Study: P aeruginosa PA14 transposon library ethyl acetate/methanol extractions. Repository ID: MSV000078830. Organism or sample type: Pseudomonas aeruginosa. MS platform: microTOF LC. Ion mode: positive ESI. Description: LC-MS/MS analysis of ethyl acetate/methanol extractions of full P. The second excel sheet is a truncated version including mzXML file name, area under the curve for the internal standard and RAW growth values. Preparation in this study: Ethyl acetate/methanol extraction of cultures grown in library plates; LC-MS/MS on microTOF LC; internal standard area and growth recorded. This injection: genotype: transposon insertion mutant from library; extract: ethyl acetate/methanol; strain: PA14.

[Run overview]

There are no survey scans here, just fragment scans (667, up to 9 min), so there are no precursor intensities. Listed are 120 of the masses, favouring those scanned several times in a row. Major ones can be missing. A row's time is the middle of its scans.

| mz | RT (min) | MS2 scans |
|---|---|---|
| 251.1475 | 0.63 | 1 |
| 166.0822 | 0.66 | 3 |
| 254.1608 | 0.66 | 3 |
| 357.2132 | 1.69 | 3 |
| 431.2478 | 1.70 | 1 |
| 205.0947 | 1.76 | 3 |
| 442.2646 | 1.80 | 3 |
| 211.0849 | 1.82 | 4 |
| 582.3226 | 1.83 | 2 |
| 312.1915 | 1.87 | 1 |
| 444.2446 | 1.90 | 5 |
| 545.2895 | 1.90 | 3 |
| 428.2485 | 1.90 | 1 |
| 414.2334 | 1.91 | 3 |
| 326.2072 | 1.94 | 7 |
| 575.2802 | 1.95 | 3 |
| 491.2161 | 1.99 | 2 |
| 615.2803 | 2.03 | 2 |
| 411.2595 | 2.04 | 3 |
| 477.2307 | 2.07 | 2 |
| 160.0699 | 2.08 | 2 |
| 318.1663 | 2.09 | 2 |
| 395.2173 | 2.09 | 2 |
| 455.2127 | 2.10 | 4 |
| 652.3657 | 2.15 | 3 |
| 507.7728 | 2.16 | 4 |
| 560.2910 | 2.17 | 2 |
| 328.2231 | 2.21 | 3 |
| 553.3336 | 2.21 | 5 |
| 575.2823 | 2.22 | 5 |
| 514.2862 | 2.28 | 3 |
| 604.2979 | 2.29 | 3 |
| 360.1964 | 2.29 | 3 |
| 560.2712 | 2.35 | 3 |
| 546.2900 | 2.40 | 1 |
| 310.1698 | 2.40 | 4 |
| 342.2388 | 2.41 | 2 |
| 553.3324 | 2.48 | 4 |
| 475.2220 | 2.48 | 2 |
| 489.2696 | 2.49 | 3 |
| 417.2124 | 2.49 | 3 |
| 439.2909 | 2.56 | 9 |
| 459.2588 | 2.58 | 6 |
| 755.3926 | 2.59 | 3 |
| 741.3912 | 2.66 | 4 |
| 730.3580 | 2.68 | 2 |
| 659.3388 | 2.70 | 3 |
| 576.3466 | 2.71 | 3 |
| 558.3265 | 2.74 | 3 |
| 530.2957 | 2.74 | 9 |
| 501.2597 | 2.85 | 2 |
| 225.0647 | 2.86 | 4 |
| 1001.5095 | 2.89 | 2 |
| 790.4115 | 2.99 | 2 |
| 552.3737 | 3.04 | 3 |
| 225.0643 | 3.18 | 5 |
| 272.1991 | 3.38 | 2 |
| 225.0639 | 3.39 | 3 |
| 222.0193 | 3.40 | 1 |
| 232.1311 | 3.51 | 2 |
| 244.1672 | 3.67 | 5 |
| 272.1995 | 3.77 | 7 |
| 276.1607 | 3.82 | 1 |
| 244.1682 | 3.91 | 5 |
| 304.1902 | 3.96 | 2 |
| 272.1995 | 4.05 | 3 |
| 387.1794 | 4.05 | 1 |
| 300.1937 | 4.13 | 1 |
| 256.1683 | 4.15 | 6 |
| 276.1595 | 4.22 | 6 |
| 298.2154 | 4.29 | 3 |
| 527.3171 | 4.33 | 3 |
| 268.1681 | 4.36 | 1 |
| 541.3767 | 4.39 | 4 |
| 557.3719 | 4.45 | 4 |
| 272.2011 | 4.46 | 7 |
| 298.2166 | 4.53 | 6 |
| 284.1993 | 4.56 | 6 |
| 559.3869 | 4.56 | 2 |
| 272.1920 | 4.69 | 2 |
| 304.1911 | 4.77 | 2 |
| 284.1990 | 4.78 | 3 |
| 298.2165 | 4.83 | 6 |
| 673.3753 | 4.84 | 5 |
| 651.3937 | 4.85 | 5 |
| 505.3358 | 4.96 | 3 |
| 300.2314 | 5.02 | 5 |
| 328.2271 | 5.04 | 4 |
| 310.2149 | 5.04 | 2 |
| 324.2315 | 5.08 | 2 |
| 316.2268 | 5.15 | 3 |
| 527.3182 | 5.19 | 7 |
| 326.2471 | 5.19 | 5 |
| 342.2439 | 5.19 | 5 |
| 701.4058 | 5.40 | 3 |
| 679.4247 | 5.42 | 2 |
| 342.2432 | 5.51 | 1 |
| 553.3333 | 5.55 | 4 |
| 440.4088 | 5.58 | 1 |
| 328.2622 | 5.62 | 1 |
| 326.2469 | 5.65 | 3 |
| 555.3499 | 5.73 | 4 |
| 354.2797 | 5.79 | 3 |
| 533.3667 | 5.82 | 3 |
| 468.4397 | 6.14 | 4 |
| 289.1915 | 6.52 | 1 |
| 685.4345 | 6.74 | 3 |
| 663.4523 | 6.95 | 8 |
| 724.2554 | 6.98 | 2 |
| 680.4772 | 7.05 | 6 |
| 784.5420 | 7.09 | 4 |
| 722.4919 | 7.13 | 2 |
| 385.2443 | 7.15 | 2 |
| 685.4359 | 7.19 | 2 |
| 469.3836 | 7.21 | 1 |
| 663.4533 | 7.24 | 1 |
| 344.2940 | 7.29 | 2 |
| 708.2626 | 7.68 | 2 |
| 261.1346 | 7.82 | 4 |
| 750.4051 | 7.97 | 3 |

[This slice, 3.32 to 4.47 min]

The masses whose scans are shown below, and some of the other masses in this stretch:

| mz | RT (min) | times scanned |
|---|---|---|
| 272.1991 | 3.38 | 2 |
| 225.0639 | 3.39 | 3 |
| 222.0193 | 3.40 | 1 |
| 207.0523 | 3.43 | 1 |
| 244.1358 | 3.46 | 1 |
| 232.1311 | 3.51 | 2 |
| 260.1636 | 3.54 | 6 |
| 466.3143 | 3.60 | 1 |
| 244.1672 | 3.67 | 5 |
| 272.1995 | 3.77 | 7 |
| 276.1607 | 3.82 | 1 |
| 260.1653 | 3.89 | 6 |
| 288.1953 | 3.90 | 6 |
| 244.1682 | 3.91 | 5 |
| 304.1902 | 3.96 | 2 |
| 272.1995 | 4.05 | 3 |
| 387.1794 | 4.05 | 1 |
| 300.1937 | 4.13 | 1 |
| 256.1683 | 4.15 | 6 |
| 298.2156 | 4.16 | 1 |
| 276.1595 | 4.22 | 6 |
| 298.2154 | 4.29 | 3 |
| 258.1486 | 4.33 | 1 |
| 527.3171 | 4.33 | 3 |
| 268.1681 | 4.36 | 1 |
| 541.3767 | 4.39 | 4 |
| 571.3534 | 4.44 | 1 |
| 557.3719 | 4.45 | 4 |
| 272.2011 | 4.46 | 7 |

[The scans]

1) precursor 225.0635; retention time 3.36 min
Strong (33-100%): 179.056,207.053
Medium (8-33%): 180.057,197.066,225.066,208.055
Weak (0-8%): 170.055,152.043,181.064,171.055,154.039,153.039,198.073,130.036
phenazine-1-carboxylic acid, O=C(O)c1cccc2nc3ccccc3nc12; C13H8N2O2, [M+H]+. No standard was run.

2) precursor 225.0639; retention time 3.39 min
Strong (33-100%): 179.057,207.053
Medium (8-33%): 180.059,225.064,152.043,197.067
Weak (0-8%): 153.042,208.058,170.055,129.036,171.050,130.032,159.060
phenazine-1-carboxylic acid, O=C(O)c1cccc2nc3ccccc3nc12; C13H8N2O2, [M+H]+. No standard was run.

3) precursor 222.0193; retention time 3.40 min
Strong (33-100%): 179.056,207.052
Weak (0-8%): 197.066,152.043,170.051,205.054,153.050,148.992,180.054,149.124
Likely metal adduct ion.

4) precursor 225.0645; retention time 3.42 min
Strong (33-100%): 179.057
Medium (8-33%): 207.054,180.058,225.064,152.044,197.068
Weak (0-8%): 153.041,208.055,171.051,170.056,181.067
phenazine-1-carboxylic acid, O=C(O)c1cccc2nc3ccccc3nc12; C13H8N2O2, [M+H]+. No standard was run.

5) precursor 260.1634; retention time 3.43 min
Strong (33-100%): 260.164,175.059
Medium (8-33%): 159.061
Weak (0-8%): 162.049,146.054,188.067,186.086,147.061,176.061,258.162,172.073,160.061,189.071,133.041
Best ion formula, uncertain: C16H22NO2+.

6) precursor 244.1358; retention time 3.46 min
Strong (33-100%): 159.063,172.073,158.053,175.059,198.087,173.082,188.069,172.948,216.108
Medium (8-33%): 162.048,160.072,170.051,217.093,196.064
Best ion formula, uncertain: C15H18NO2+. This scan alone may not settle the call. Some main peaks are unassigned, so the spectrum may be mixed.

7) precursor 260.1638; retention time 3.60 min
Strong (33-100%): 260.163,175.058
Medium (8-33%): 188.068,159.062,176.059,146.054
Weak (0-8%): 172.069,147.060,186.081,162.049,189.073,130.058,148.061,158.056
Ion formula C16H22NO2+; adduct and structure open.

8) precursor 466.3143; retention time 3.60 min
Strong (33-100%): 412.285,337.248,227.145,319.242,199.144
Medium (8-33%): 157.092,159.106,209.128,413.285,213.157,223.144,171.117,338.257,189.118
Best ion formula, uncertain: C26H44NO6+. Likely class: Steroids and steroid derivatives.
Fragment ions:
  171.117 C13H15+
  227.145 C16H19O+
  319.242 C24H31+
  338.257 C16H36NO6+
  412.285 C26H38NO3+ loss of 3 H2O
  413.285 C23H41O6+ loss of C3H3N

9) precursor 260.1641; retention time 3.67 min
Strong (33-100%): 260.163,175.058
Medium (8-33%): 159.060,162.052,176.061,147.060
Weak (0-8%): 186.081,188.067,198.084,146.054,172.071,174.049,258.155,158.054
Ion formula C16H22NO2+; adduct and structure open.

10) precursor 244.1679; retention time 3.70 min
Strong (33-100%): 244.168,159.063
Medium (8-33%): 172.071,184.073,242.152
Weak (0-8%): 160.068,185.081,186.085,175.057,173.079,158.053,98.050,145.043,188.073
Best ion formula, uncertain: C16H22NO+. This scan alone may not settle the call.

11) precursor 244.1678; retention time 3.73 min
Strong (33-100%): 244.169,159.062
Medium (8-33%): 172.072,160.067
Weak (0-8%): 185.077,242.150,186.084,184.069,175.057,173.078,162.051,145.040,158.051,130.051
Best ion formula, uncertain: C16H22NO+. This scan alone may not settle the call.

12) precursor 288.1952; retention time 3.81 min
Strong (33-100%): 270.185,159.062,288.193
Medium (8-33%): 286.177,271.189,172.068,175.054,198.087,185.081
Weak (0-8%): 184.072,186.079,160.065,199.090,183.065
Best ion formula, uncertain: C18H26NO2+. This scan alone may not settle the call.

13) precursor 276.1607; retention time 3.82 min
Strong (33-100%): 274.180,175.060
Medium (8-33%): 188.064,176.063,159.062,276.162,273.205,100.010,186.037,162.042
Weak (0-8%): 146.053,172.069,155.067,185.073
Ion formula C16H22NO3+; adduct and structure open. This scan alone may not settle the call. Some main peaks are unassigned, so the spectrum may be mixed.

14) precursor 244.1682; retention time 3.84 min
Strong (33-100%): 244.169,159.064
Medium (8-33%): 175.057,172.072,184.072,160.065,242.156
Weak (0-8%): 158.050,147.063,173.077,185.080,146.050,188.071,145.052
Best ion formula, uncertain: C16H22NO+. This scan alone may not settle the call. Some main peaks are unassigned, so the spectrum may be mixed.

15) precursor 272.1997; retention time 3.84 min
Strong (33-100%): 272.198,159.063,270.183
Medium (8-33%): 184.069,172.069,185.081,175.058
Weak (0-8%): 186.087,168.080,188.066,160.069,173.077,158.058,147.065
Best ion formula, uncertain: C18H26NO+. This scan alone may not settle the call.

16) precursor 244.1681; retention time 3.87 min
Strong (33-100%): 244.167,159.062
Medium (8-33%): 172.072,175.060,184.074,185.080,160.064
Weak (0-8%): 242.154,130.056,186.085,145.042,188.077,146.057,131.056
Best ion formula, uncertain: C16H22NO+. This scan alone may not settle the call.

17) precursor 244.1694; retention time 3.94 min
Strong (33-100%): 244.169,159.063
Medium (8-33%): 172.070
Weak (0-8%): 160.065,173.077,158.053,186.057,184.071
Ion formula C16H22NO+; adduct and structure open.

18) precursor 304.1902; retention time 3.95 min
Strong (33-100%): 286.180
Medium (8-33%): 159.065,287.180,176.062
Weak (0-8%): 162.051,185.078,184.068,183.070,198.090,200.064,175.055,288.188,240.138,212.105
Best ion formula, uncertain: C18H26NO3+.
Fragment ions:
  240.138 C16H18NO+
  286.180 C18H24NO2+ loss of H2O

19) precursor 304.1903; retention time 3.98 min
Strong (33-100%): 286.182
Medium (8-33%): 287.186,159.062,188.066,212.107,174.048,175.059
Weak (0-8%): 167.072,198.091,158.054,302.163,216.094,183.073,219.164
Best ion formula, uncertain: C18H26NO3+. This scan alone may not settle the call.
Fragment ions:
  167.072 C9H11O3+
  286.182 C18H24NO2+ loss of H2O

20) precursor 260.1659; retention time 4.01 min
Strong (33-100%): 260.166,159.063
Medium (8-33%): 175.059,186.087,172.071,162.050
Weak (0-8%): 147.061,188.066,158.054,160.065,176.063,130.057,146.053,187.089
Reads as calcium adduct ion (CaC15H26N+).

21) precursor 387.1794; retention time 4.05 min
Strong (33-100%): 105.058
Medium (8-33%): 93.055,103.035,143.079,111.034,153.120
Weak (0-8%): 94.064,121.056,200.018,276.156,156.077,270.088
Ion formula C22H27O6+; adduct and structure open. This scan alone may not settle the call. Some main peaks are unassigned, so the spectrum may be mixed.

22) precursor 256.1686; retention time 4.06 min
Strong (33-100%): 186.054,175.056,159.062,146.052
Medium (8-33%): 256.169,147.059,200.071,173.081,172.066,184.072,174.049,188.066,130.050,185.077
Best ion formula, uncertain: C17H22NO+. This scan alone may not settle the call. Some main peaks are unassigned, so the spectrum may be mixed.

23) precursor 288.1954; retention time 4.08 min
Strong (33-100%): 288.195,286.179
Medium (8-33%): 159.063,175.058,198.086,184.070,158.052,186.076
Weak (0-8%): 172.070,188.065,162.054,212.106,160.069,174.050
Best ion formula, uncertain: C18H26NO2+. This scan alone may not settle the call.

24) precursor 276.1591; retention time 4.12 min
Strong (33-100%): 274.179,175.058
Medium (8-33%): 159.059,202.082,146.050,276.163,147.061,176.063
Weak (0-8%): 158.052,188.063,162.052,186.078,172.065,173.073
Best ion formula, uncertain: C16H22NO3+. Some main peaks are unassigned, so the spectrum may be mixed.

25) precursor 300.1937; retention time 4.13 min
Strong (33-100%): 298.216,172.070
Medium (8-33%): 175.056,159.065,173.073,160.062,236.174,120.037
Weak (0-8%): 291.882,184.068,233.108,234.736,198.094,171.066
Best ion formula, uncertain: C19H26NO2+. This scan alone may not settle the call. Some main peaks are unassigned, so the spectrum may be mixed.

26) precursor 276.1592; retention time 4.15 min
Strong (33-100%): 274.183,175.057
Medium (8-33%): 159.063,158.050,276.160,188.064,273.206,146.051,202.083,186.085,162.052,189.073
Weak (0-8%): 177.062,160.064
Best ion formula, uncertain: C16H22NO3+. Some main peaks are unassigned, so the spectrum may be mixed.

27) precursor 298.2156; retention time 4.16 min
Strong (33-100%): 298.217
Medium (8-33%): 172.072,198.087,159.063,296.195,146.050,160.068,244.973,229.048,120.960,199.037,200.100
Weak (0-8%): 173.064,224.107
Best ion formula, uncertain: C20H28NO+. This scan alone may not settle the call. Some main peaks are unassigned, so the spectrum may be mixed.

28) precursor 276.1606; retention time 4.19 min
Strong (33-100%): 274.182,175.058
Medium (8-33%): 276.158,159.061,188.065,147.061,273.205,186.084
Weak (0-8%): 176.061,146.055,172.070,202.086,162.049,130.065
Best ion formula, uncertain: C16H22NO3+. This scan alone may not settle the call. Some main peaks are unassigned, so the spectrum may be mixed.

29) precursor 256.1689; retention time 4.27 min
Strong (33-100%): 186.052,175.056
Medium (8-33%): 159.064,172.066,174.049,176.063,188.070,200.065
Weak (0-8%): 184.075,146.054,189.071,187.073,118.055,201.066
Best ion formula, uncertain: C17H22NO+. This scan alone may not settle the call. Some main peaks are unassigned, so the spectrum may be mixed.

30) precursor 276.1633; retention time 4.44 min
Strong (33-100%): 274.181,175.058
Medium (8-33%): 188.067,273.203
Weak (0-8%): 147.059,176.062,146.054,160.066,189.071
Best ion formula, uncertain: C16H22NO3+. This scan alone may not settle the call. Some main peaks are unassigned, so the spectrum may be mixed.

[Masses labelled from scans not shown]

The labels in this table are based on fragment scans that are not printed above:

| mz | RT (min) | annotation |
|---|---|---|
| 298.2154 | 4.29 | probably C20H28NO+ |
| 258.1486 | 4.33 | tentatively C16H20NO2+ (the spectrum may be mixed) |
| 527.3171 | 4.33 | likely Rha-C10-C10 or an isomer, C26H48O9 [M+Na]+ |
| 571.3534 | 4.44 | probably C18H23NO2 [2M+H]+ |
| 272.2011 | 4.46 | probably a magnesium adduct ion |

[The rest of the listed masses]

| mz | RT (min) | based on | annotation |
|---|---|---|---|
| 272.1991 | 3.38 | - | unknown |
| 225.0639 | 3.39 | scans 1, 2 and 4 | likely phenazine-1-carboxylic acid, C13H8N2O2 [M+H]+ |
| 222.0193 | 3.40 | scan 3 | probably a metal adduct ion |
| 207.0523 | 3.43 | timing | probably [M+H-H2O]+ of the molecule that gives 225.0639 (likely phenazine-1-carboxylic acid) |
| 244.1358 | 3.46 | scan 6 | tentatively C15H18NO2+ (the spectrum may be mixed) |
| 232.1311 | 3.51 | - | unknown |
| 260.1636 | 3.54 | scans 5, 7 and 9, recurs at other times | tentatively C16H22NO2+ (perhaps background, or a peak's tail) |
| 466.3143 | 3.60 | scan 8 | tentatively C26H44NO6+ |
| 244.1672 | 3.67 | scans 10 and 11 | tentatively C16H22NO+ |
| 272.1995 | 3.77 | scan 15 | tentatively C18H26NO+ |
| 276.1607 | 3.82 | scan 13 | probably C16H22NO3+ (the spectrum may be mixed) |
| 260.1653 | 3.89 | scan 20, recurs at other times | probably a calcium adduct ion (perhaps background, or a peak's tail) |
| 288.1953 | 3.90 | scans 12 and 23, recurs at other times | tentatively C18H26NO2+ (perhaps background, or a peak's tail) |
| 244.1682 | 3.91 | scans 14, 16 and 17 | tentatively C16H22NO+ (the spectrum may be mixed) |
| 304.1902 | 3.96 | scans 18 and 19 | tentatively C18H26NO3+ |
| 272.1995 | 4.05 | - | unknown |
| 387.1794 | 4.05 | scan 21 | probably C22H27O6+ (the spectrum may be mixed) |
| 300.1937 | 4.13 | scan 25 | tentatively C19H26NO2+ (the spectrum may be mixed) |
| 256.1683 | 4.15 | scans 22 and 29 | tentatively C17H22NO+ (the spectrum may be mixed) |
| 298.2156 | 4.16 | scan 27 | tentatively C20H28NO+ (the spectrum may be mixed) |
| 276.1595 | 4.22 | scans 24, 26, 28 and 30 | tentatively C16H22NO3+ (the spectrum may be mixed) |
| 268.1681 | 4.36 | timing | probably [M+H-H2O]+ of the molecule that gives 571.3534 (C18H23NO2) |
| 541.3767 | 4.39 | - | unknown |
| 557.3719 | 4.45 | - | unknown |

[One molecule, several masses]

- At 3.39 min, 2 masses probably come from one molecule, likely phenazine-1-carboxylic acid (C13H8N2O2): 225.0639 [M+H]+ and 207.0523 [M+H-H2O]+.
- At 4.44 min, 2 masses probably come from one molecule, C18H23NO2: 571.3534 [2M+H]+ and 268.1681 [M+H-H2O]+.